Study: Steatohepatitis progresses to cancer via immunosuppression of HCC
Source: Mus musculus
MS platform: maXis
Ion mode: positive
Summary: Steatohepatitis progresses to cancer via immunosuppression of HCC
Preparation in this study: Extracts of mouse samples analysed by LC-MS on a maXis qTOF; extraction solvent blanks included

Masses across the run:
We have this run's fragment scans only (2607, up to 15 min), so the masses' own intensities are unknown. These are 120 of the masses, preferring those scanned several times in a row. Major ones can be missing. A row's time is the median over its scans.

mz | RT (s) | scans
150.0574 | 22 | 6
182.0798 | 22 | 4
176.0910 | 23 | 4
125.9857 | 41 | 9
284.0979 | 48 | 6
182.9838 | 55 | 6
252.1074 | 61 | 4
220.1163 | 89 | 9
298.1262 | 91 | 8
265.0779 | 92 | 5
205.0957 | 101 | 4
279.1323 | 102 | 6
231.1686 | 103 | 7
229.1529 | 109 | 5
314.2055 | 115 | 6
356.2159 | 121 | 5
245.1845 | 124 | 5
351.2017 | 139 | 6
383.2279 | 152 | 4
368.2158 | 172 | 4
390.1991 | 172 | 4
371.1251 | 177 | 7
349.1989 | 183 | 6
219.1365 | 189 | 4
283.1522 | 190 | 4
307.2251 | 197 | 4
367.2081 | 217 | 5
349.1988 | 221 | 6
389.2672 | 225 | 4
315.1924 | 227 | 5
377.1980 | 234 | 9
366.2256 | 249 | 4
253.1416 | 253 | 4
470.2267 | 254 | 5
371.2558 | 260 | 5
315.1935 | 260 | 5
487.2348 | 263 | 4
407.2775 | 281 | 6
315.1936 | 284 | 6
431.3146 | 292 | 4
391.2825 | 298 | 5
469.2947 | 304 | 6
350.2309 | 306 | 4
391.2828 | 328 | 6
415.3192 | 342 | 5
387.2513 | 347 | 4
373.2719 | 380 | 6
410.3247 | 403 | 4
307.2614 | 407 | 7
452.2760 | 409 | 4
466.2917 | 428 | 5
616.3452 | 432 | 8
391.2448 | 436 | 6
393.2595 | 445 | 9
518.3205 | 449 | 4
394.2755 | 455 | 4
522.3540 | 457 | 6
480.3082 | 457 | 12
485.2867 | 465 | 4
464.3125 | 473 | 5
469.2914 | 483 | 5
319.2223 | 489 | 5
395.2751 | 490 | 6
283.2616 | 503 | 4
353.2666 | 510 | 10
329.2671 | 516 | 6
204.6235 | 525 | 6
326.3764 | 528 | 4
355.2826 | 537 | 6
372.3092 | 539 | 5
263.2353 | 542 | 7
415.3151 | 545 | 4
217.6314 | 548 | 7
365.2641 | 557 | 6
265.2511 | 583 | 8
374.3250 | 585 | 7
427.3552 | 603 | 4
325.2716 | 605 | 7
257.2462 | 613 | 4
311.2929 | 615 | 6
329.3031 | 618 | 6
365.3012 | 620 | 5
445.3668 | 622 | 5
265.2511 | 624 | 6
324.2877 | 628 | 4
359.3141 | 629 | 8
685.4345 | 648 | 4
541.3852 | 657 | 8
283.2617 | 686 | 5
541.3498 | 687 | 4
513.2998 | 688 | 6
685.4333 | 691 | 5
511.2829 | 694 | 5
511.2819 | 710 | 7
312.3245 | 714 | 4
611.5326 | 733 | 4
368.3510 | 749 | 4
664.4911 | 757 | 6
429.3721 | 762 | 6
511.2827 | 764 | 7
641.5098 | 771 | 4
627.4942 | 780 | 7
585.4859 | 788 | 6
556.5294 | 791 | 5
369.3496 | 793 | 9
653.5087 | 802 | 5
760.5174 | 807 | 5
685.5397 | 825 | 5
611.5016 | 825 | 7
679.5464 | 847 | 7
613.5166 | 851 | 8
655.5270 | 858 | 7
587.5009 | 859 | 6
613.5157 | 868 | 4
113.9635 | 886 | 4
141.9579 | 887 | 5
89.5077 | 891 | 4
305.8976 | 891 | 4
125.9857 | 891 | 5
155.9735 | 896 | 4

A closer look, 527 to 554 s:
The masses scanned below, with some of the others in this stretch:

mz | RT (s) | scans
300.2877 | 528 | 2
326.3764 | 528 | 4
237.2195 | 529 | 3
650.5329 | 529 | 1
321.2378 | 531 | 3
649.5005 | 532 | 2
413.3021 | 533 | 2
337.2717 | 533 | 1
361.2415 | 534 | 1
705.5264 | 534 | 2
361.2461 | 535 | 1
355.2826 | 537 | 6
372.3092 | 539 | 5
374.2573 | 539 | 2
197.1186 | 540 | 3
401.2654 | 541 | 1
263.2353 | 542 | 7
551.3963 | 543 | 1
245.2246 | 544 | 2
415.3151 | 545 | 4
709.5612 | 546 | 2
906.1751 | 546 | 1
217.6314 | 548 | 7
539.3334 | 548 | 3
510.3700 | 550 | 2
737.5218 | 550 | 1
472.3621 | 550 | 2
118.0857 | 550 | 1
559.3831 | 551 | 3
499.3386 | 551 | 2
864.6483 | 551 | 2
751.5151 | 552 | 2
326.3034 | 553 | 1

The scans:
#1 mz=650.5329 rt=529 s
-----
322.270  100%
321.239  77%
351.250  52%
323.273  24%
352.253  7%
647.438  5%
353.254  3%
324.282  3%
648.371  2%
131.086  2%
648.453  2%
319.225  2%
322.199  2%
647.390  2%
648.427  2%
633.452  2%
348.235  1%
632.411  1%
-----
Candidate ion formulas, none certain: C39H72NO6+, score 0.42.

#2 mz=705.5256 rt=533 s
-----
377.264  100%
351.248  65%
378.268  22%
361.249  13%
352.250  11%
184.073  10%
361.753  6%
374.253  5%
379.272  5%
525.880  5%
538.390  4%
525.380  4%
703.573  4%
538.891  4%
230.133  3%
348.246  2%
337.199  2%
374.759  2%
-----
Tentatively the lipid MG 18:3 (C21H36O4, [2M+H]+). This ion alone may not settle the call.
Peak assignments:
- 377.264 C23H37O4+
- 361.249 C26H33O+
- 351.248 C21H35O4+

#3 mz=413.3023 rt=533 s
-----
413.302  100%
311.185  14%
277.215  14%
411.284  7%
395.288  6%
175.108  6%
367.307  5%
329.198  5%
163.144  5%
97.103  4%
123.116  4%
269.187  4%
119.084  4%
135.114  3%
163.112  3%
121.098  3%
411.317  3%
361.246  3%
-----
Ion formula C27H41O3+; adduct and structure open. This scan alone may not settle the call.

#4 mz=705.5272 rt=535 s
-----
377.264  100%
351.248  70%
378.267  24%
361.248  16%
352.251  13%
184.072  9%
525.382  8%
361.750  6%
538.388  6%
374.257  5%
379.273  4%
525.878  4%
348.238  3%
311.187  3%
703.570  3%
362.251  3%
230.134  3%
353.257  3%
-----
Tentatively the lipid MG 18:3 (C21H36O4, [2M+H]+). This ion alone may not settle the call.
Peak assignments:
- 525.382 C30H53O7+
- 377.264 C23H37O4+
- 361.248 C26H33O+

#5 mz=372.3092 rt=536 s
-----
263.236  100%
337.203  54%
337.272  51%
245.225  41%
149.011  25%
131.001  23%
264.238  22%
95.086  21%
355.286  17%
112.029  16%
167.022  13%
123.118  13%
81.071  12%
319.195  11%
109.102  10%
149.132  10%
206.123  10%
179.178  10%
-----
Ion C21H42NO4+, likely [M+NH4]+ of C21H38O4; structure open.
Peak assignments:
- 355.286 C21H39O4+ loss of NH3
- 337.272 C21H37O3+ loss of H2O + NH3
- 263.236 C18H31O+
- 245.225 C18H29+
- 179.178 C13H23+
- 149.132 C11H17+
- 109.102 C8H13+
- 95.086 C7H11+
- 81.071 C6H9+

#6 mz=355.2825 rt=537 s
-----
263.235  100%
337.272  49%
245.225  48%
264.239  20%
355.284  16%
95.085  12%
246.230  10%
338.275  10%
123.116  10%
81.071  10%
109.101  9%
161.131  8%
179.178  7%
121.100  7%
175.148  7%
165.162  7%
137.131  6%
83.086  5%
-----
Appears at about the same time as scan 5, and the two masses fit one molecule, C21H38O4, as [M+NH4]+ there and [M+H]+ here. MG 18:2, C21H38O4, [M+H]+ (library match). Class: monoacylglycerol.
Peak assignments:
- 355.284 precursor
- 337.272 C21H37O3+ loss of H2O
- 263.235 C18H31O+ loss of C3H8O3
- 245.225 C18H29+
- 179.178 C13H23+
- 175.148 C13H19+
- 165.162 C12H21+
- 161.131 C12H17+
- 137.131 C10H17+
- 123.116 C9H15+
- 121.100 C9H13+
- 109.101 C8H13+
- 95.085 C7H11+
- 83.086 C6H11+
- 81.071 C6H9+

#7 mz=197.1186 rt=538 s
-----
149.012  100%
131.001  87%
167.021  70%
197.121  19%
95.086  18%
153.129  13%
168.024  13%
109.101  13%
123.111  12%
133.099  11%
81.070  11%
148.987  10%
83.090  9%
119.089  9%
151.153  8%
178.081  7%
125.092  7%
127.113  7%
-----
Precursor loses CO2 to 153.129. Small ions: 127.113 C8H15O+, 109.101 C8H13+, 95.086 C7H11+.

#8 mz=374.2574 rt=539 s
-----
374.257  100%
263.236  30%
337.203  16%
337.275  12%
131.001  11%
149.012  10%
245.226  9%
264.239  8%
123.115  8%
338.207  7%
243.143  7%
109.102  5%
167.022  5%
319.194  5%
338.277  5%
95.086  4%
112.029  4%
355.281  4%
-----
Small ions: 109.102 C8H13+, 95.086 C7H11+.

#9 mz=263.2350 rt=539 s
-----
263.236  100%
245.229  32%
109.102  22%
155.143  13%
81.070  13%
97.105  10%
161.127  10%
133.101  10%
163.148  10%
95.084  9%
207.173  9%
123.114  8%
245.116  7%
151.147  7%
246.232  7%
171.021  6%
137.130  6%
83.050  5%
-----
Precursor loses C4H8 to 207.173. Small ions: 133.101 C10H13+, 109.102 C8H13+, 81.070 C6H9+.

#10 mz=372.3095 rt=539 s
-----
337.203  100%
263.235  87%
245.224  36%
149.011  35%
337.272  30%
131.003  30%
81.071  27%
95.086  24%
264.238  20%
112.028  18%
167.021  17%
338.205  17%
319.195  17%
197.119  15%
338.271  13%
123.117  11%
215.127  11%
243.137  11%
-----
Appears at about the same time as scan 6, and together they fit one molecule, C21H38O4, as [M+H]+ there and [M+NH4]+ here. That would make the ion C21H42NO4+.

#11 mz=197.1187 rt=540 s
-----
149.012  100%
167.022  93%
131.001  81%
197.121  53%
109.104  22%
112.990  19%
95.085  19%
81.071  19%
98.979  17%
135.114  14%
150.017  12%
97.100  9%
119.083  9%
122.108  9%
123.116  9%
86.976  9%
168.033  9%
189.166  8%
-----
Small ions: 95.085 C7H11+, 81.071 C6H9+.

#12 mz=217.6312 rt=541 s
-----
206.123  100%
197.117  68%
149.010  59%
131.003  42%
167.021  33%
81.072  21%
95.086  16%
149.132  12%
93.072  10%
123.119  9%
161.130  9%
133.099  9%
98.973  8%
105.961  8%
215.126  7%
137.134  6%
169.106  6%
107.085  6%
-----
No annotation.

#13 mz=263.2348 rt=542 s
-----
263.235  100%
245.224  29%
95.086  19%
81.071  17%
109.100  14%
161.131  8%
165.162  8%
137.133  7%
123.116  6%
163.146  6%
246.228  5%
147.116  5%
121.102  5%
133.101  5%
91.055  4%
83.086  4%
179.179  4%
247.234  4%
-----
Ion formula C18H31O+; adduct and structure open. Likely class: Fatty Acyls. May be an in-source fragment.
Peak assignments:
- 263.235 precursor
- 245.224 C18H29+ loss of H2O
- 179.179 C13H23+ loss of C5H8O
- 165.162 C12H21+ loss of C6H10O
- 163.146 C12H19+
- 161.131 C12H17+
- 147.116 C11H15+
- 137.133 C10H17+
- 133.101 C10H13+
- 123.116 C9H15+
- 121.102 C9H13+
- 109.100 C8H13+
- 95.086 C7H11+
- 91.055 C7H7+
- 83.086 C6H11+
- 81.071 C6H9+

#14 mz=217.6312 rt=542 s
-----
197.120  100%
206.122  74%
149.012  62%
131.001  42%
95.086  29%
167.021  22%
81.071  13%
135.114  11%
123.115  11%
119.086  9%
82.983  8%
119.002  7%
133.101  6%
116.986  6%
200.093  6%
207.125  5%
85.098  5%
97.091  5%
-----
No confident match or formula.

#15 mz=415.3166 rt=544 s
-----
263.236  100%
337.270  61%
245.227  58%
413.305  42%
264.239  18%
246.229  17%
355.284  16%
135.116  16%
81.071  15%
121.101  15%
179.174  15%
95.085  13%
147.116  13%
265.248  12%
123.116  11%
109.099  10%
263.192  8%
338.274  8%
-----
Candidate ion formulas, none certain: C25H44NaO3+, score 0.08. Precursor loses C6H6 to 337.270. Small ions: 121.101 C9H13+.

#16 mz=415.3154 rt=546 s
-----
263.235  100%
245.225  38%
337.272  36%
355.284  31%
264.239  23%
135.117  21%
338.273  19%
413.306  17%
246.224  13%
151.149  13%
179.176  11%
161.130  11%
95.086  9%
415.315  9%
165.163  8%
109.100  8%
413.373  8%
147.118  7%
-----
Precursor loses C6H6 to 337.272. Small ions: 151.149 C11H19+, 135.117 C10H15+, 95.086 C7H11+.

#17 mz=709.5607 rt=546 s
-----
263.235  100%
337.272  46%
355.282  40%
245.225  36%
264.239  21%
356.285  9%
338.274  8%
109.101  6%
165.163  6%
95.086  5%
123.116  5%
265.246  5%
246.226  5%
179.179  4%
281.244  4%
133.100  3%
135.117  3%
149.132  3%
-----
Ion formula C42H77O8+; adduct and structure open.
Peak assignments:
- 355.282 C21H39O4+
- 337.272 C21H37O3+
- 263.235 C18H31O+
- 245.225 C18H29+
- 165.163 C12H21+
- 123.116 C9H15+
- 109.101 C8H13+
- 95.086 C7H11+

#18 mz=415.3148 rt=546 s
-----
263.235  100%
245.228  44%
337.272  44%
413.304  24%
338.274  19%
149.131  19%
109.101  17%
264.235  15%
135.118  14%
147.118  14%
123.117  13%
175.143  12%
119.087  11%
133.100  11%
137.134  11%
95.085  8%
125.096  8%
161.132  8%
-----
Small ions: 135.118 C10H15+, 123.117 C9H15+.

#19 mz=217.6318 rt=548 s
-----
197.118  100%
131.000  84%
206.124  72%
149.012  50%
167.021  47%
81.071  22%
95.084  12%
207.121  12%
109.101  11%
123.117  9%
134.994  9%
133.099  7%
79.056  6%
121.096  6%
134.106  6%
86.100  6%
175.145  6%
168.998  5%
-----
No annotation.

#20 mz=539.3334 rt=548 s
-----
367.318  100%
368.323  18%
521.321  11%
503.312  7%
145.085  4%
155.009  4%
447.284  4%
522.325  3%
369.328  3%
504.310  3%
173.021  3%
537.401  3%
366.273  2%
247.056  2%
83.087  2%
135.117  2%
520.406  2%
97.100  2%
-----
Tentatively the lipid LPG 20:1 (C26H51O9P, [M+H]+).
Peak assignments:
- 521.321 C26H50O8P+ loss of H2O
- 503.312 C26H48O7P+ loss of 2 H2O
- 367.318 C23H43O3+
- 145.085 C7H13O3+

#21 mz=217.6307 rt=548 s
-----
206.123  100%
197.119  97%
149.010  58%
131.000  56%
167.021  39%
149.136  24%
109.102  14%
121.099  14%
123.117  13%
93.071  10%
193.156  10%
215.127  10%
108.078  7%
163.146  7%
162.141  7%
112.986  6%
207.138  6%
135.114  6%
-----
Unassigned.

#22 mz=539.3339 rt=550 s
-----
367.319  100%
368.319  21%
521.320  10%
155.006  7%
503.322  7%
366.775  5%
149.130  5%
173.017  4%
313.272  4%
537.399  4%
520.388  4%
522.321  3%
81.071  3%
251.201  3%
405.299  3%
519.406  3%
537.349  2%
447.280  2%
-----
Tentatively the lipid LPG 20:1 (C26H51O9P, [M+H]+).
Peak assignments:
- 521.320 C26H50O8P+ loss of H2O
- 367.319 C23H43O3+
- 313.272 C19H37O3+

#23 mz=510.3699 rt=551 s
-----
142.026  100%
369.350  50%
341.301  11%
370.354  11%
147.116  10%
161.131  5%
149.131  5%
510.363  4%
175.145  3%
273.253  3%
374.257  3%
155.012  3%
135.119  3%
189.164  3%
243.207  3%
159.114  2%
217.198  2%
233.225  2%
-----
Level 3: C29H52NO4P | [M+H]+ | CC(C)CCCC(C)C1CCC2C3CC=C4CC(OP(=O)(O)OCCN)CCC4(C)C3CCC12C or isomer.
Peak assignments:
- 369.350 C27H45+
- 233.225 C17H29+
- 189.164 C14H21+
- 161.131 C12H17+
- 149.131 C11H17+
- 147.116 C11H15+
- 142.026 C2H9NO4P+

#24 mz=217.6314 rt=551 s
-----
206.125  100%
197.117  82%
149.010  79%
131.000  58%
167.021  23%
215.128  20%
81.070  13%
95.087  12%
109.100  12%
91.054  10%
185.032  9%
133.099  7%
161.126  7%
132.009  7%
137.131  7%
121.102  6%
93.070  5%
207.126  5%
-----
Unassigned.

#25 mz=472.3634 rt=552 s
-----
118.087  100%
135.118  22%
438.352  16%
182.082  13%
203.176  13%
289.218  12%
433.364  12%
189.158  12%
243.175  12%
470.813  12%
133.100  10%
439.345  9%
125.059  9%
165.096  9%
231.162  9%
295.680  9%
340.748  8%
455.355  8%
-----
Best ion formula, uncertain: C26H50NO6+. This scan alone may not settle the call.
Peak assignments:
- 243.175 C17H23O+
- 133.100 C10H13+
- 125.059 C7H9O2+
- 118.087 C5H12NO2+

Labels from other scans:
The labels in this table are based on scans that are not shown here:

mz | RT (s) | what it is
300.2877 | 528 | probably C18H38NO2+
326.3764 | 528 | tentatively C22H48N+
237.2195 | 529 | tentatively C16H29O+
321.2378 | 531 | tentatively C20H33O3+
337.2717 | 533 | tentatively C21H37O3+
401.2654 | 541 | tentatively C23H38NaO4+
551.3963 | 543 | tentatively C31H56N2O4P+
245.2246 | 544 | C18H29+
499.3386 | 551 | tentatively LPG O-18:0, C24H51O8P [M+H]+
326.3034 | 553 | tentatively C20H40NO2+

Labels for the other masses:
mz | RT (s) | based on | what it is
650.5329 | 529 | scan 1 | unassigned
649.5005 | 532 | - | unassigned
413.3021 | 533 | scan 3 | probably C27H41O3+
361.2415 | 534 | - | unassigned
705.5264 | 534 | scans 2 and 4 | tentatively MG 18:3, C21H36O4 [2M+H]+
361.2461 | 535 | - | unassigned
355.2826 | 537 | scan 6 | putatively MG 18:2, C21H38O4 [M+H]+
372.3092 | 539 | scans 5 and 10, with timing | probably [M+NH4]+ of the molecule that gives 355.2826 (putatively MG 18:2)
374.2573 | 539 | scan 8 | unassigned
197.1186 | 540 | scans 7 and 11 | unassigned
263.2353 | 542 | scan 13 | C18H31O+
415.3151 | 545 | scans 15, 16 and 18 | unassigned
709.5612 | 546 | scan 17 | C42H77O8+
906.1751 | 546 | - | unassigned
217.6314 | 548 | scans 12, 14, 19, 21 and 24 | unassigned
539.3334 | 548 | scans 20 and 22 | tentatively LPG 20:1, C26H51O9P [M+H]+
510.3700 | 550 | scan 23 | tentatively CC(C)CCCC(C)C1CCC2C3CC=C4CC(OP(=O)(O)OCCN)CCC4(C)C3CCC12C or an isomer, C29H52NO4P [M+H]+
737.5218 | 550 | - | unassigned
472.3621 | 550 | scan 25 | tentatively C26H50NO6+
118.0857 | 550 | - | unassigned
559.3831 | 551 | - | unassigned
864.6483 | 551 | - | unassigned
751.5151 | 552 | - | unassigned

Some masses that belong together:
- At 537 s, 2 masses probably come from one molecule, putatively MG 18:2 (C21H38O4): 355.2826 [M+H]+ and 372.3092 [M+NH4]+.